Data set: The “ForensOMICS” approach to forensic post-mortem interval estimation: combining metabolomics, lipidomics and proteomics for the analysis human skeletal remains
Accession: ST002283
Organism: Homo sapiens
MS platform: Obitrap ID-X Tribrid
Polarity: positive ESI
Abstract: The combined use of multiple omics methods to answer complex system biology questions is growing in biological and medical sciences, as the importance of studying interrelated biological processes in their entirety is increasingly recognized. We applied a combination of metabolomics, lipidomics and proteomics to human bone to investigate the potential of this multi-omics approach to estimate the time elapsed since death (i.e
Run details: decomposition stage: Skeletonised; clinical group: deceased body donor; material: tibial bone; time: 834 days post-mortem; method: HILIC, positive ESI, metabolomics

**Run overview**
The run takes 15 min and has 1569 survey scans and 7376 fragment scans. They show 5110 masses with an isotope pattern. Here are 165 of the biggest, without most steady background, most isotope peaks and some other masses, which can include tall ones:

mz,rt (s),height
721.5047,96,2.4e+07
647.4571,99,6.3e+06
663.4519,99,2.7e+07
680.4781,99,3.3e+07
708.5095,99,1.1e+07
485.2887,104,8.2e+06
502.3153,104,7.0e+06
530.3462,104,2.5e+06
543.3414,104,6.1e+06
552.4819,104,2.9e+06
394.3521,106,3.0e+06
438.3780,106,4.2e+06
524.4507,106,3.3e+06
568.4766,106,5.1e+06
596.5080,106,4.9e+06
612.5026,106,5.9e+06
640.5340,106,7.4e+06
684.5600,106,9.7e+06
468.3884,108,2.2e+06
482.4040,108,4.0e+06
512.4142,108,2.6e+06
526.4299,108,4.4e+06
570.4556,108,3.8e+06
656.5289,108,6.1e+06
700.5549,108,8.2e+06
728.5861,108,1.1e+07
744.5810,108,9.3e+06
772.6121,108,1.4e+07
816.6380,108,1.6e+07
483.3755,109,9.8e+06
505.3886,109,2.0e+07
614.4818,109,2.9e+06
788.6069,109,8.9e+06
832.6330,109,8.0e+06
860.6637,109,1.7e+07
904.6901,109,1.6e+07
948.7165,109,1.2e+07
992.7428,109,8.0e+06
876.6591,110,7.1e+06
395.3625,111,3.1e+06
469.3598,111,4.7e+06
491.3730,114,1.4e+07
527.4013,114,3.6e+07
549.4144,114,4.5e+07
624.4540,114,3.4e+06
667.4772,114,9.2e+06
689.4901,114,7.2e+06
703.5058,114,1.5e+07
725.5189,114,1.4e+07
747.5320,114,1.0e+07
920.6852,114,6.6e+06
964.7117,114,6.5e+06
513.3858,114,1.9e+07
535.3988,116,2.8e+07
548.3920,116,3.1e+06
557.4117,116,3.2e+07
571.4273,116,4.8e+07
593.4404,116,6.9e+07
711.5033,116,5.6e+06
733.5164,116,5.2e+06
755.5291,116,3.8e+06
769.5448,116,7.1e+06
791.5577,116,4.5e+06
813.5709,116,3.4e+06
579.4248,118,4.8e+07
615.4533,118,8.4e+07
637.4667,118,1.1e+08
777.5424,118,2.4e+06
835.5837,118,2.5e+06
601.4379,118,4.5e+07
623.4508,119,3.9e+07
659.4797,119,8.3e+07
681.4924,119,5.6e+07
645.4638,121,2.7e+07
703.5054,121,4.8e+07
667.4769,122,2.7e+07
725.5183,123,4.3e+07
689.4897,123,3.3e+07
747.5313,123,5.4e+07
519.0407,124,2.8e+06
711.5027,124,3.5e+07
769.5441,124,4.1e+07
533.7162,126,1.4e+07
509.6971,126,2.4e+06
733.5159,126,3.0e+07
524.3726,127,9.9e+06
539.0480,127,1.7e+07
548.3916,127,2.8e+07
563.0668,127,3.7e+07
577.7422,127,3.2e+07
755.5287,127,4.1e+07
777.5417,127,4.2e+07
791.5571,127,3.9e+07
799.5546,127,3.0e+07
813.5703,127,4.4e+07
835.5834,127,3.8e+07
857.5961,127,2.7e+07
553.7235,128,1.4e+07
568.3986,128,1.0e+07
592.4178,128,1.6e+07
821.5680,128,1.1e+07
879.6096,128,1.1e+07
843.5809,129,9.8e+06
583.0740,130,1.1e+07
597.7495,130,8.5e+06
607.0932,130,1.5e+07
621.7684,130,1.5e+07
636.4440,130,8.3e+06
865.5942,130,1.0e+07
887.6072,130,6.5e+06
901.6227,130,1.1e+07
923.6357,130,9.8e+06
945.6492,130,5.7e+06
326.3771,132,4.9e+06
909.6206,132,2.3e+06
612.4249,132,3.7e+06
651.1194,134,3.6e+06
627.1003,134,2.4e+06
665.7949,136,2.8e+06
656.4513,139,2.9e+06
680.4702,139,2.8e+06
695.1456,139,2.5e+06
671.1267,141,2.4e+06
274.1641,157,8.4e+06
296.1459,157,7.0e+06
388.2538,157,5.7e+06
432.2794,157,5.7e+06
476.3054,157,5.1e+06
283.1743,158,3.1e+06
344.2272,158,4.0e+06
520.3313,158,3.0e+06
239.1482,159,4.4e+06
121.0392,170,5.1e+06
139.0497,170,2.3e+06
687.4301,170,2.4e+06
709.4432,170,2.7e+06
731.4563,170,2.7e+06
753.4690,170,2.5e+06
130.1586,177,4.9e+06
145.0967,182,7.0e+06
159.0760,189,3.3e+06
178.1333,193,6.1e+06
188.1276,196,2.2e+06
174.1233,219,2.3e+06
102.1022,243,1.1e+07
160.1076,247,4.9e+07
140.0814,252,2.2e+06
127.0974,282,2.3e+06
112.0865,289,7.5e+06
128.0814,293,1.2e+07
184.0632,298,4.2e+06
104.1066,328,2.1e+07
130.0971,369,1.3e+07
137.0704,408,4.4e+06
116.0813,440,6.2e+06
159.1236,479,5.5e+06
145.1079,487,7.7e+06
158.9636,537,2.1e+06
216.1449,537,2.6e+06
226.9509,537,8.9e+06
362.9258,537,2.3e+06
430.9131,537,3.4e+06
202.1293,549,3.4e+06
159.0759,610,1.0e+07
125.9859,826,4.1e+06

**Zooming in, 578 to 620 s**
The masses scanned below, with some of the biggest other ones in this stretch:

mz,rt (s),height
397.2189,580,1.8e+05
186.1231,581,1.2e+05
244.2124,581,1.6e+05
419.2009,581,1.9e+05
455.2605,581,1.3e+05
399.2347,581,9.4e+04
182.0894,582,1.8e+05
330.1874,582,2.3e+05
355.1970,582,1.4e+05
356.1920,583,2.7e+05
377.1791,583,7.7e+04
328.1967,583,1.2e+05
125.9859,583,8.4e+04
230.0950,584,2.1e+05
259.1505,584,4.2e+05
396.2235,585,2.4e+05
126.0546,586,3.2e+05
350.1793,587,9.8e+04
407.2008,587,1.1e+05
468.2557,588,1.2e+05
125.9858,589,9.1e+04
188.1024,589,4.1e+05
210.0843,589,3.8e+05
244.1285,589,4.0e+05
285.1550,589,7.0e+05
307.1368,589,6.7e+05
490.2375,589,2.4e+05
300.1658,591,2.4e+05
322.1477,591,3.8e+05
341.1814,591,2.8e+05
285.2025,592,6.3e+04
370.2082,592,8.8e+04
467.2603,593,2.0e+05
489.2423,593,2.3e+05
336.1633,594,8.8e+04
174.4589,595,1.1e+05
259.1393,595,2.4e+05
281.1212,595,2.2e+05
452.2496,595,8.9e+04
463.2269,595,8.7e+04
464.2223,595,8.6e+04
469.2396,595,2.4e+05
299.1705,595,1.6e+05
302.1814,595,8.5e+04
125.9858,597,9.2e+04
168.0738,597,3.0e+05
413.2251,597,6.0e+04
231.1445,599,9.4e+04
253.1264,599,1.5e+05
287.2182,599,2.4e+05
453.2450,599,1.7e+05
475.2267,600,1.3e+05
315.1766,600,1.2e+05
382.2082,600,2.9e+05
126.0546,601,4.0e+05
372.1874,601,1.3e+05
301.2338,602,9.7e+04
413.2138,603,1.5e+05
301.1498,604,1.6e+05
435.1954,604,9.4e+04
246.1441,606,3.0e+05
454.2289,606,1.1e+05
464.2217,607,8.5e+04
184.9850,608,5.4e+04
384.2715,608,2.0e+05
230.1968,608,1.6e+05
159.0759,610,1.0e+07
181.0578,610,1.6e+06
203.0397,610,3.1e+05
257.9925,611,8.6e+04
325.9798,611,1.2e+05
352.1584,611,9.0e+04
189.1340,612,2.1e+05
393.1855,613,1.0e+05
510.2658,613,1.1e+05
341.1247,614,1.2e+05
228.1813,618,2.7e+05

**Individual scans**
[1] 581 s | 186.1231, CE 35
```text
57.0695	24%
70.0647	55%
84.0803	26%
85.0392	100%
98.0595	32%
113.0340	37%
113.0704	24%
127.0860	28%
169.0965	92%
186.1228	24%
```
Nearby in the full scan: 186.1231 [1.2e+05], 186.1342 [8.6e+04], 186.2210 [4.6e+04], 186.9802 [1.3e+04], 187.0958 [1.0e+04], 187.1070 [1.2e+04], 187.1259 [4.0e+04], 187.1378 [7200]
Neutral losses: NH3 to 169.0965. The spectrum may be mixed.

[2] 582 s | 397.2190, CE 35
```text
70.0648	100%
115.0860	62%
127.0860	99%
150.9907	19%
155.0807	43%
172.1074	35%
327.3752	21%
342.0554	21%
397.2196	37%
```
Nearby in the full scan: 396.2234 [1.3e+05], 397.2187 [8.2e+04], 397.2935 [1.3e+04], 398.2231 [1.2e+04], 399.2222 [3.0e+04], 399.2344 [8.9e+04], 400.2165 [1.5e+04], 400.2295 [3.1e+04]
Ion C17H29N6O5+, likely [M+H]+ of C17H28N6O5; structure open. (p = 0.78).
Structure candidates for C17H28N6O5 [M+H]+, most likely first:
- NCC(=O)N1CCCC1C(=O)NC(CCC(N)=O)C(=O)N1CCCC1C(N)=O (in silico): 0.16
- CC(NC(=O)C1CCCN1C(=O)CN)C(=O)NCC(=O)N1CCCC1C(N)=O: 0.09
- other: 0.75
Annotated peaks:
- 397.2196 C17H29N6O5+ (precursor)
- 172.1074 C7H14N3O2+
- 155.0807 C7H11N2O2+
- 127.0860 C6H11N2O+
- 115.0860 C5H11N2O+
- 70.0648 C4H8N+

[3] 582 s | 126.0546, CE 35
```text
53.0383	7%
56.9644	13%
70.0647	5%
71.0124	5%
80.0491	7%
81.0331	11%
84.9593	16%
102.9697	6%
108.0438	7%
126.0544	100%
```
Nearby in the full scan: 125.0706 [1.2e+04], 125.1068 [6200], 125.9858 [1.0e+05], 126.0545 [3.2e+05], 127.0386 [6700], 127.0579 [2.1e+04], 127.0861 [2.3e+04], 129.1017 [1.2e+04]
The ion is C6H8NO2+. May be an in-source fragment. (p = 0.98).
Annotated peaks:
- 126.0544 C6H8NO2+ (precursor)
- 108.0438 C6H6NO+
- 81.0331 C5H5O+
- 80.0491 C5H6N+
- 71.0124 C3H3O2+
- 70.0647 C4H8N+
- 53.0383 C4H5+

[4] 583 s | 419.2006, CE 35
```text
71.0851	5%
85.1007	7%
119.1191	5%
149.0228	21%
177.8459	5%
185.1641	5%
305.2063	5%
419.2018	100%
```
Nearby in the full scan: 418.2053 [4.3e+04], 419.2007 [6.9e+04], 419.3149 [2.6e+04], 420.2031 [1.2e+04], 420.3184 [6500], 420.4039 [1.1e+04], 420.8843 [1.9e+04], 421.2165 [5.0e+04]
Appears at about the same time as scan 2, and the two masses fit one molecule, C17H28N6O5, as [M+H]+ there and [M+Na]+ here. The ion is then C17H28N6NaO5+.
Annotated peaks:
- 419.2018 C17H28N6NaO5+ (precursor)
- 305.2063 C15H25N6O+
- 185.1641 C10H21N2O+
- 149.0228 C8H5O3+
- 85.1007 C6H13+
- 71.0851 C5H11+

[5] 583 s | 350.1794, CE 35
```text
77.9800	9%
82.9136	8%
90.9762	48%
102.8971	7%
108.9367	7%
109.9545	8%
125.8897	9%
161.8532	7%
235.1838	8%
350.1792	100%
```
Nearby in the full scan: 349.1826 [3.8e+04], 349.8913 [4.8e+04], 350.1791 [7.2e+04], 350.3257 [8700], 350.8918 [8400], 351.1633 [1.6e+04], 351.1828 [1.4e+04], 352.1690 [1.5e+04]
Best ion formula, uncertain: C14H25N5NaO4+. Another ion of the same compound would help confirm this.

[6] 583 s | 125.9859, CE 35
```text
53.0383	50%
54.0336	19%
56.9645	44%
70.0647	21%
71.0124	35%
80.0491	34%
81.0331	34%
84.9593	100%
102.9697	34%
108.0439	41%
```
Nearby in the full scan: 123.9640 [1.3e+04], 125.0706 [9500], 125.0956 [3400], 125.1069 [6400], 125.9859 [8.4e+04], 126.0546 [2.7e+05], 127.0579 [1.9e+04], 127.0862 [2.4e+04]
Unassigned. The spectrum may be mixed.

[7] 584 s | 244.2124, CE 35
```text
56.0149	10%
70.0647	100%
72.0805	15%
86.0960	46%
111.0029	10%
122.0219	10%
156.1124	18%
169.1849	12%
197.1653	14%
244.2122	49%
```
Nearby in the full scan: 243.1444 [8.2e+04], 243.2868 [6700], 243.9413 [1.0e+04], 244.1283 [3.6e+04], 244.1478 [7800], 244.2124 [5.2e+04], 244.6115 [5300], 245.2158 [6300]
Ion C11H26N5O+, likely [M+H]+ of C11H25N5O; structure open. (p = 0.90) Likely class: Carboxylic acids and derivatives. The spectrum may be mixed.
Structure candidates for C11H25N5O [M+H]+, most likely first:
- CC(C)CC(N)C(=O)NCCCCNC(=N)N (in silico): 0.07
- CCC(C)C(N)C(=O)NCCCCNC(=N)N (in silico): 0.06
- other: 0.87
Annotated peaks:
- 244.2122 C11H26N5O+ (precursor)
- 156.1124 C7H14N3O+
- 86.0960 C5H12N+
- 72.0805 C4H10N+
- 70.0647 C4H8N+

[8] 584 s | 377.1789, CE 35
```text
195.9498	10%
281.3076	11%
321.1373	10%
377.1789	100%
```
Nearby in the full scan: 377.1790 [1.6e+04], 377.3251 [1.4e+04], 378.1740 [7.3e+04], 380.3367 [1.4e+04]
The ion is C16H26N4NaO5+. Another ion of the same compound would help confirm this.

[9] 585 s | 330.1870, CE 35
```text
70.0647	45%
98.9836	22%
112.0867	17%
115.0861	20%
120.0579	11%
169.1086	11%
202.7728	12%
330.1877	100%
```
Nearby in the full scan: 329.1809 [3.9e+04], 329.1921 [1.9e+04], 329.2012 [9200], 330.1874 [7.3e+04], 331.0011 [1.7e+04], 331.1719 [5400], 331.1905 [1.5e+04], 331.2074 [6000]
Ion C12H24N7O4+, likely [M+H]+ of C12H23N7O4; structure open. This scan alone may not settle the call. (p = 0.92).
Annotated peaks:
- 330.1877 C12H24N7O4+ (precursor)
- 115.0861 C5H11N2O+
- 112.0867 C5H10N3+
- 70.0647 C4H8N+

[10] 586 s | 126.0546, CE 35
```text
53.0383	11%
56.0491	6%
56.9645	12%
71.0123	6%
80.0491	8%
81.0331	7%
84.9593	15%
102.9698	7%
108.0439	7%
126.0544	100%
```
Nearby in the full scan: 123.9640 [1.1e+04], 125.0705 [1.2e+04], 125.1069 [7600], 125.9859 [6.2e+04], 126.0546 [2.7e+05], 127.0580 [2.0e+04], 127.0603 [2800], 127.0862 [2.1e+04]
The ion is C6H8NO2+. May be an in-source fragment. (p = 0.98).
Annotated peaks:
- 126.0544 C6H8NO2+ (precursor)
- 108.0439 C6H6NO+
- 81.0331 C5H5O+
- 80.0491 C5H6N+
- 71.0123 C3H3O2+
- 56.0491 C3H6N+
- 53.0383 C4H5+

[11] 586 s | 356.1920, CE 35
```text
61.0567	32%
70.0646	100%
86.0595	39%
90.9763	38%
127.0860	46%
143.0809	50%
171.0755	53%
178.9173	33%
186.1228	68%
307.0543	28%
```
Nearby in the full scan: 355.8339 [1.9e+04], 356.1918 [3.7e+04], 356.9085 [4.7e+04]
Best ion formula, uncertain: C15H26N5O5+. (p = 0.81).
Structure candidates for C15H25N5O5 [M+H]+, most likely first:
- CC(=O)NC(C)C(=O)NCC(=O)N1CCCC1C(=O)NC(C)C(N)=O: 0.14
- CC(=O)N1CCCC1C(=O)NC(C)C(=O)NC(C)C(=O)NCC(N)=O: 0.05
- other: 0.81
Annotated peaks:
- 186.1228 C8H16N3O2+
- 171.0755 C7H11N2O3+
- 143.0809 C6H11N2O2+
- 127.0860 C6H11N2O+
- 86.0595 C4H8NO+
- 70.0646 C4H8N+

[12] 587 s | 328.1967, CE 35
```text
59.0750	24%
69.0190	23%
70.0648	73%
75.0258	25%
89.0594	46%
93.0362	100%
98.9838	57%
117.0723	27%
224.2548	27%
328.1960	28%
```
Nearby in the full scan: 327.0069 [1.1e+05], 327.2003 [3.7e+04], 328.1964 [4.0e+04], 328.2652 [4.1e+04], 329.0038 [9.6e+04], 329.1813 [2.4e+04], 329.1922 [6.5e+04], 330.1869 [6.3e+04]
Best ion formula, uncertain: C14H26N5O4+. This scan alone may not settle the call. Much of the strong signal is not assigned to this ion. The spectrum may be mixed.

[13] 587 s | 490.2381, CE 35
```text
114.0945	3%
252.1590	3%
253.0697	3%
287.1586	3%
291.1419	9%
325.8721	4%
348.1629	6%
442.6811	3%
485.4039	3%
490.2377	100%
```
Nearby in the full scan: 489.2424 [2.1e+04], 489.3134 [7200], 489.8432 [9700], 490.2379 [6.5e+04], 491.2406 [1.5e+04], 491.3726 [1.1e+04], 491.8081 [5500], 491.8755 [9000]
Best ion formula, uncertain: C20H33N7NaO6+. Another ion of the same compound would help confirm this. (p = 0.58).
Annotated peaks:
- 490.2377 C20H33N7NaO6+ (precursor)
- 348.1629 C14H23N5NaO4+
- 291.1419 C12H20N4NaO3+
- 253.0697 C12H13O6+
- 252.1590 C14H22NO3+

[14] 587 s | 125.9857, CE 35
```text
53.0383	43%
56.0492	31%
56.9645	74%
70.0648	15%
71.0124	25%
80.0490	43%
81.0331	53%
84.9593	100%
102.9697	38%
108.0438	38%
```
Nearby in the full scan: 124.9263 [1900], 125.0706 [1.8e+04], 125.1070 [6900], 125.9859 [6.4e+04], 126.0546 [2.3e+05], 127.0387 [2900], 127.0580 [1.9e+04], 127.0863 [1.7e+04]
No annotation. The spectrum may be mixed.

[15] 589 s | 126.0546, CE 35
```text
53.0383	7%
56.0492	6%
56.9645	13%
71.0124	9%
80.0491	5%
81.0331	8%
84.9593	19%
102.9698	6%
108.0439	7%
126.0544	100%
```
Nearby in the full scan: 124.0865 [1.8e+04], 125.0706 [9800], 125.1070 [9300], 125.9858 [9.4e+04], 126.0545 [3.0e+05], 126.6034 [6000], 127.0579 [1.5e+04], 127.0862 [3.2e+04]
Ion C6H8NO2+, likely [M+H]+ of C6H7NO2; structure open. (p = 0.80).
Structure candidates for C6H7NO2 [M+H]+, most likely first:
- 7-methyl-4H-1,4-oxazepin-5-one, CC1=CC(=O)NC=CO1: 0.09
- 2-methyl-4H-1,4-oxazepin-5-one, CC1=CNC(=O)C=CO1: 0.06
- Cc1occc(=O)c1N (in silico): 0.04
- 2-methyl-1,4-oxazepin-6-ol, CC1=CN=CC(O)=CO1: 0.03
- Cc1c(N)occc1=O (in silico): 0.03
- other: 0.75
Annotated peaks:
- 126.0544 C6H8NO2+ (precursor)
- 108.0439 C6H6NO+
- 81.0331 C5H5O+
- 80.0491 C5H6N+
- 71.0124 C3H3O2+
- 56.0492 C3H6N+
- 53.0383 C4H5+

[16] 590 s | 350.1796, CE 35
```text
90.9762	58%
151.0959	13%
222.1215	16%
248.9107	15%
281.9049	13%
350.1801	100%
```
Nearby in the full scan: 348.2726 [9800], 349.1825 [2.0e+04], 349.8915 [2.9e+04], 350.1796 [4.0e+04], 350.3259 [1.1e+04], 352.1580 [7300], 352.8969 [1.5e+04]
Best ion formula, uncertain: C14H25N5NaO4+. Another ion of the same compound would help confirm this. The spectrum may be mixed.

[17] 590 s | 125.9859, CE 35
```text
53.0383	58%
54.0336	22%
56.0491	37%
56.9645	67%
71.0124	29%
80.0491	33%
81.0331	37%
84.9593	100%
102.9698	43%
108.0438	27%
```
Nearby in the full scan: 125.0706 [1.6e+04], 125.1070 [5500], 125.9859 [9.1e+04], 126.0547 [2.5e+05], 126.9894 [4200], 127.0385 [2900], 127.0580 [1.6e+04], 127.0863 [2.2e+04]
No annotation. The spectrum may be mixed.

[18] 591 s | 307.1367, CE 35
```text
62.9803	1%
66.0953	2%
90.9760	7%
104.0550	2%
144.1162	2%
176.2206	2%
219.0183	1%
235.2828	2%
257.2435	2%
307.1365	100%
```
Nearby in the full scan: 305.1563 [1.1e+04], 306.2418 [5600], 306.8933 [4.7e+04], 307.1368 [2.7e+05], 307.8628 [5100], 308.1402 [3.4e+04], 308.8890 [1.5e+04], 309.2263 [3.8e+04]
Best ion formula, uncertain: C12H20N4NaO4+. This scan alone may not settle the call.

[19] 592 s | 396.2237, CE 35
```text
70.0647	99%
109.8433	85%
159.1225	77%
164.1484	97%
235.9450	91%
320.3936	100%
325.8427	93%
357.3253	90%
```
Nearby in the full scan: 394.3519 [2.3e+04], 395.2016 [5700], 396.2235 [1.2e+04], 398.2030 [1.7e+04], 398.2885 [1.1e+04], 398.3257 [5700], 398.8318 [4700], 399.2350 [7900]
The ion is C18H30N5O5+. This scan alone may not settle the call. Much of the strong signal is not assigned to this ion.

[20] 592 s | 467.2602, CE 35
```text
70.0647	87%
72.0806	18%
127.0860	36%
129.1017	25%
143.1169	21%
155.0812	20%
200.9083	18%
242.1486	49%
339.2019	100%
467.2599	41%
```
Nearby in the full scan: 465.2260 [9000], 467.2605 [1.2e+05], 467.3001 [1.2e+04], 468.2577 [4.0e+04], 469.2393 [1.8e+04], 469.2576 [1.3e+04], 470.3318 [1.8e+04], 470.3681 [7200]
Unknown.

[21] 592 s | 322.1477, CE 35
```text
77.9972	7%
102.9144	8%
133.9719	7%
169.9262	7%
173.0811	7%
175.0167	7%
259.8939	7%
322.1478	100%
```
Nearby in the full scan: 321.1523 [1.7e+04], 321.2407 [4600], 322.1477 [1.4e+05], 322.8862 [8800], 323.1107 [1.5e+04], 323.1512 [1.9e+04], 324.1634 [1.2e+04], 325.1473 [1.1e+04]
Best ion formula, uncertain: C12H21N5NaO4+. This scan alone may not settle the call.

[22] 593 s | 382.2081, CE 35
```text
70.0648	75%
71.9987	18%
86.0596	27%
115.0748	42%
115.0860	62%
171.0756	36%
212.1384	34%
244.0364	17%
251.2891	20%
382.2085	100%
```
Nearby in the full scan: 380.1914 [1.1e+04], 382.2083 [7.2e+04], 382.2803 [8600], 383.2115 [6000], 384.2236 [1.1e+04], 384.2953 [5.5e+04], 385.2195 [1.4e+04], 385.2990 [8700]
Best ion formula, uncertain: C17H28N5O5+. This scan alone may not settle the call. (p = 0.73).
Structure candidates for C17H27N5O5 [M+H]+, most likely first:
- NC(=O)C1CCCN1C(=O)CNC(=O)C1CC(O)CN1C(=O)C1CCCN1 (in silico): 0.10
- other: 0.90
Annotated peaks:
- 382.2085 C17H28N5O5+ (precursor)
- 212.1384 C10H18N3O2+
- 171.0756 C7H11N2O3+
- 115.0860 C5H11N2O+
- 115.0748 C6H11O2+
- 86.0596 C4H8NO+
- 70.0648 C4H8N+

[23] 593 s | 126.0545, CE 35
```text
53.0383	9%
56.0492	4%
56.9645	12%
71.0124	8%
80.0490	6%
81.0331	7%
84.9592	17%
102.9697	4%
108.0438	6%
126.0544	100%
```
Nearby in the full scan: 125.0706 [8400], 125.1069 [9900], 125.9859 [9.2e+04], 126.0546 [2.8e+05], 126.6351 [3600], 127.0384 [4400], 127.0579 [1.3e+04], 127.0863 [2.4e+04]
Ion C6H8NO2+, likely [M+H]+ of C6H7NO2; structure open. (p = 0.80).
Structure candidates for C6H7NO2 [M+H]+, most likely first:
- 7-methyl-4H-1,4-oxazepin-5-one, CC1=CC(=O)NC=CO1: 0.09
- 2-methyl-4H-1,4-oxazepin-5-one, CC1=CNC(=O)C=CO1: 0.06
- Cc1occc(=O)c1N (in silico): 0.04
- 2-methyl-1,4-oxazepin-6-ol, CC1=CN=CC(O)=CO1: 0.03
- Cc1c(N)occc1=O (in silico): 0.03
- other: 0.75
Annotated peaks:
- 126.0544 C6H8NO2+ (precursor)
- 108.0438 C6H6NO+
- 81.0331 C5H5O+
- 80.0490 C5H6N+
- 71.0124 C3H3O2+
- 56.0492 C3H6N+
- 53.0383 C4H5+

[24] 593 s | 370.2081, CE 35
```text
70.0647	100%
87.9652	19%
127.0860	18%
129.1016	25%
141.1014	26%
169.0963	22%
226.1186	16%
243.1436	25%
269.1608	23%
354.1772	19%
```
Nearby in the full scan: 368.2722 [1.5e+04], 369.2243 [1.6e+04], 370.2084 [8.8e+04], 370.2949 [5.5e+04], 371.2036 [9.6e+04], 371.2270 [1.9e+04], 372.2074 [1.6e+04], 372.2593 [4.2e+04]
Not annotated.

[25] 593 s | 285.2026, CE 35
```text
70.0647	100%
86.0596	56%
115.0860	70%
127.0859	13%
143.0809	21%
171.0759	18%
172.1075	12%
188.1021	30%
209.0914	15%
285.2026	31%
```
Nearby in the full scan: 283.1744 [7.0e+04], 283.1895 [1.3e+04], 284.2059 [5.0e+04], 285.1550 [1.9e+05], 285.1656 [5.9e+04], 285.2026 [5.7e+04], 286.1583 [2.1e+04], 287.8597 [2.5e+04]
No annotation. The spectrum may be mixed.

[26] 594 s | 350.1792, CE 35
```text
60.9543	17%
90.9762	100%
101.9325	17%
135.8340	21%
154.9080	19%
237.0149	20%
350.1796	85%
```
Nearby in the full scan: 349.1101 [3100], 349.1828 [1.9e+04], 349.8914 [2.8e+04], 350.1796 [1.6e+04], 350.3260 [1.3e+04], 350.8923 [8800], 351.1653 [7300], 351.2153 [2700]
Best ion formula, uncertain: C14H25N5NaO4+. Another ion of the same compound would help confirm this. Much of the strong signal is not assigned to this ion. The spectrum may be mixed.

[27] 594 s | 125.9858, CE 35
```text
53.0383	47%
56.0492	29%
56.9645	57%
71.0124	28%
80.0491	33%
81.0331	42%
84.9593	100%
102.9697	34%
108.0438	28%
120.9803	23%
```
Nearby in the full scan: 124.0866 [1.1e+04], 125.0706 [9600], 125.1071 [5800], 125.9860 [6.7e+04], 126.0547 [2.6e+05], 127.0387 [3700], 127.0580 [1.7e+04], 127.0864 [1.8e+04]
Unknown. The spectrum may be mixed.

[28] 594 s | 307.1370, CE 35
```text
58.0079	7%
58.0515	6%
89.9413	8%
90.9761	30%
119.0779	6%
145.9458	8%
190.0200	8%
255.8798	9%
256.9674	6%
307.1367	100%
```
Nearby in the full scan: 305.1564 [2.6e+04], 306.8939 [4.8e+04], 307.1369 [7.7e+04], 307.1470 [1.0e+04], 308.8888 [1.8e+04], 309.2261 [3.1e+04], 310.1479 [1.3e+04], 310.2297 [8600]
Best ion formula, uncertain: C12H20N4NaO4+. This scan alone may not settle the call.

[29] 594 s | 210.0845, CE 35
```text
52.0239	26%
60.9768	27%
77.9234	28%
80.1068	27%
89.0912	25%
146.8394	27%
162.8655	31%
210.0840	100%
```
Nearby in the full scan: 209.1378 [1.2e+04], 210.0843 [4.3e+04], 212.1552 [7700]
The ion is C7H13N3NaO3+. Another ion of the same compound would help confirm this. Much of the strong signal is not assigned to this ion.

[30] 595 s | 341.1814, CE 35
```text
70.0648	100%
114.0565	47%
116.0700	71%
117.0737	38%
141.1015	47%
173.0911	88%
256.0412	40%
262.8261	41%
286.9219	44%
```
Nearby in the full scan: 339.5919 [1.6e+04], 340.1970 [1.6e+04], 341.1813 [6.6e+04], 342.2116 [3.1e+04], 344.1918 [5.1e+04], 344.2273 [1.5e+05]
Ion C15H25N4O5+, likely [M+H]+ of C15H24N4O5; structure open. (p = 0.76).
Structure candidates for C15H24N4O5 [M+H]+, most likely first:
- CC(NC(=O)C1CCCN1)C(=O)NCC(=O)N1CCCC1C(=O)O (in silico): 0.14
- CC(N)C(=O)N1CCCC1C(=O)NCC(=O)N1CCCC1C(=O)O: 0.06
- O=C(CCNC(=O)C1CCCN1)NCC(=O)N1CCCC1C(=O)O: 0.04
- other: 0.76
Annotated peaks:
- 173.0911 C7H13N2O3+
- 141.1015 C7H13N2O+
- 116.0700 C5H10NO2+
- 70.0648 C4H8N+

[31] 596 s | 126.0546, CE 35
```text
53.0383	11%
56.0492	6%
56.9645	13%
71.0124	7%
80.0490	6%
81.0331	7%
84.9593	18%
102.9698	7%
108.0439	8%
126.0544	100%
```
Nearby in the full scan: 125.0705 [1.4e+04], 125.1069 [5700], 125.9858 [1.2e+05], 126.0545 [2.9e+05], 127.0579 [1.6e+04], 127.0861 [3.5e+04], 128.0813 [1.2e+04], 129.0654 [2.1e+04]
Ion C6H8NO2+, likely [M+H]+ of C6H7NO2; structure open. (p = 0.80).
Structure candidates for C6H7NO2 [M+H]+, most likely first:
- 7-methyl-4H-1,4-oxazepin-5-one, CC1=CC(=O)NC=CO1: 0.09
- 2-methyl-4H-1,4-oxazepin-5-one, CC1=CNC(=O)C=CO1: 0.06
- Cc1occc(=O)c1N (in silico): 0.04
- 2-methyl-1,4-oxazepin-6-ol, CC1=CN=CC(O)=CO1: 0.03
- Cc1c(N)occc1=O (in silico): 0.03
- other: 0.75
Annotated peaks:
- 126.0544 C6H8NO2+ (precursor)
- 108.0439 C6H6NO+
- 81.0331 C5H5O+
- 80.0490 C5H6N+
- 71.0124 C3H3O2+
- 56.0492 C3H6N+
- 53.0383 C4H5+

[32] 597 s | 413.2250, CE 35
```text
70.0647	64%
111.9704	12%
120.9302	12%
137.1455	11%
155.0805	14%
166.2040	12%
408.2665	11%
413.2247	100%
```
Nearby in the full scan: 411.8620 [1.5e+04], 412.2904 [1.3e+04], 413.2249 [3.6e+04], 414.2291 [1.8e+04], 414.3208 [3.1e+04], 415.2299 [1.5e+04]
Unassigned.

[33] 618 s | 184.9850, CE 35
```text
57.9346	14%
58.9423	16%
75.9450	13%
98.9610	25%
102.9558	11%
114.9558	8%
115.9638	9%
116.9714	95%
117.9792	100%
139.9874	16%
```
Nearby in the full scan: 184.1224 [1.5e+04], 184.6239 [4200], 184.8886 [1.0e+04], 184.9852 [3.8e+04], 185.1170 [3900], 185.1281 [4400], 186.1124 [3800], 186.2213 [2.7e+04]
Reads as inorganic or metal-containing ion. (p = 0.80)

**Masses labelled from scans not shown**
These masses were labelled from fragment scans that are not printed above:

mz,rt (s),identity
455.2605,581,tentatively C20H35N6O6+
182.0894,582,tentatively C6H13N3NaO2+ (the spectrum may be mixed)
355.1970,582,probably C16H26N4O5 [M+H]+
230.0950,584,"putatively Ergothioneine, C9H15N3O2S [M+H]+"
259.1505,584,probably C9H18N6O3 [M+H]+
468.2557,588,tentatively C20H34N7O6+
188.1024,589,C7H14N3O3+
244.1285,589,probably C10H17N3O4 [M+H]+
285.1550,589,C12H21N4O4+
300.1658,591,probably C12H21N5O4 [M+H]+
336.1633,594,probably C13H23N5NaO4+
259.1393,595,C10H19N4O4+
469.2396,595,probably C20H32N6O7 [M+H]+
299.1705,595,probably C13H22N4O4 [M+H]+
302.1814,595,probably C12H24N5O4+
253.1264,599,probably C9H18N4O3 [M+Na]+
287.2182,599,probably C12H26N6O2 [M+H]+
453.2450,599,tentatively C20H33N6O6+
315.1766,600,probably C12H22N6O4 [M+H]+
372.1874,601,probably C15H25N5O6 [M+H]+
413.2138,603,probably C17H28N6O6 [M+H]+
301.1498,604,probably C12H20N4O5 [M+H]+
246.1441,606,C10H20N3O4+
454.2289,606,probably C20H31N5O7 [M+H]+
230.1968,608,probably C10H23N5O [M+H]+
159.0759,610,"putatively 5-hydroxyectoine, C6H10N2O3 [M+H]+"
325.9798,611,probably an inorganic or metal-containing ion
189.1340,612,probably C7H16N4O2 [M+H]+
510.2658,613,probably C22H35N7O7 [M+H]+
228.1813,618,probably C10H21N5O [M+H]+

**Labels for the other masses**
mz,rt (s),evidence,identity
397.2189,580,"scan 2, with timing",probably [M+H]+ of the molecule that gives 419.2009 (C17H28N6O5)
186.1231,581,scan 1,unknown
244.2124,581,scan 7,probably C11H25N5O [M+H]+ (the spectrum may be mixed)
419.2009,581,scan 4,probably C17H28N6O5 [M+Na]+
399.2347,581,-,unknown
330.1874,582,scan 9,probably C12H23N7O4 [M+H]+
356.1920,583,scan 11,tentatively C15H26N5O5+
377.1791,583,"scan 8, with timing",probably [M+Na]+ of the molecule that gives 355.1970 (C16H26N4O5)
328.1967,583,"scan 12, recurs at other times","tentatively C14H26N5O4+ (the spectrum may be mixed) (perhaps background, or a peak's tail)"
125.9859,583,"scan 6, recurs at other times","unknown (perhaps background, or a peak's tail)"
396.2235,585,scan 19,probably C18H30N5O5+ (the spectrum may be mixed)
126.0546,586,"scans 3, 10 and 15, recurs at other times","probably C6H7NO2 [M+H]+ (perhaps background, or a peak's tail)"
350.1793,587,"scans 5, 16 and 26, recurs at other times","tentatively C14H25N5NaO4+ (perhaps background, or a peak's tail)"
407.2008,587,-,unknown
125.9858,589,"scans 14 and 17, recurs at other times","unknown (perhaps background, or a peak's tail)"
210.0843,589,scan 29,probably C7H13N3NaO3+ (the spectrum may be mixed)
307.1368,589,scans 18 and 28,tentatively C12H20N4NaO4+
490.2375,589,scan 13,tentatively C20H33N7NaO6+
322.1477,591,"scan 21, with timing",probably [M+Na]+ of the molecule that gives 300.1658 (C12H21N5O4)
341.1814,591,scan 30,probably C15H24N4O5 [M+H]+
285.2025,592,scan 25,unknown
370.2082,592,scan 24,unknown
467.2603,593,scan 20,unknown
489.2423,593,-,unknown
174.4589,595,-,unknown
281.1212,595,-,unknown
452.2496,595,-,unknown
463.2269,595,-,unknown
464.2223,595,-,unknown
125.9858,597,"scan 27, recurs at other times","unknown (perhaps background, or a peak's tail)"
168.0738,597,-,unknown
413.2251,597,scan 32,unknown
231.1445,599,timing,probably [M+H]+ of the molecule that gives 253.1264 (C9H18N4O3)
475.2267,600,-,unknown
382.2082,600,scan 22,tentatively C17H28N5O5+
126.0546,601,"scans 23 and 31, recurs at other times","probably C6H7NO2 [M+H]+ (perhaps background, or a peak's tail)"
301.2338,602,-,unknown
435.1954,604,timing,probably [M+Na]+ of the molecule that gives 413.2138 (C17H28N6O6)
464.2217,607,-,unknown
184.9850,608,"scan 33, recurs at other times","probably an inorganic or metal-containing ion (perhaps background, or a peak's tail)"
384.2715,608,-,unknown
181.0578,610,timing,probably [M+Na]+ of the molecule that gives 159.0759 (putatively 5-hydroxyectoine)
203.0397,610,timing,probably [M+2Na-H]+ of the molecule that gives 159.0759 (putatively 5-hydroxyectoine)
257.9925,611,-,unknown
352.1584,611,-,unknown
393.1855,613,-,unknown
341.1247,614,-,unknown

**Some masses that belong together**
- At 581 s, 2 masses probably come from one molecule, C17H28N6O5: 419.2009 [M+Na]+ and 397.2189 [M+H]+.
- At 582 s, 2 masses probably come from one molecule, C16H26N4O5: 355.1970 [M+H]+ and 377.1791 [M+Na]+.
- At 591 s, 2 masses probably come from one molecule, C12H21N5O4: 300.1658 [M+H]+ and 322.1477 [M+Na]+.
- At 599 s, 2 masses probably come from one molecule, C9H18N4O3: 253.1264 [M+Na]+ and 231.1445 [M+H]+.
- At 603 s, 2 masses probably come from one molecule, C17H28N6O6: 413.2138 [M+H]+ and 435.1954 [M+Na]+.
- At 610 s, 3 masses probably come from one molecule, putatively 5-hydroxyectoine (C6H10N2O3): 159.0759 [M+H]+, 181.0578 [M+Na]+ and 203.0397 [M+2Na-H]+.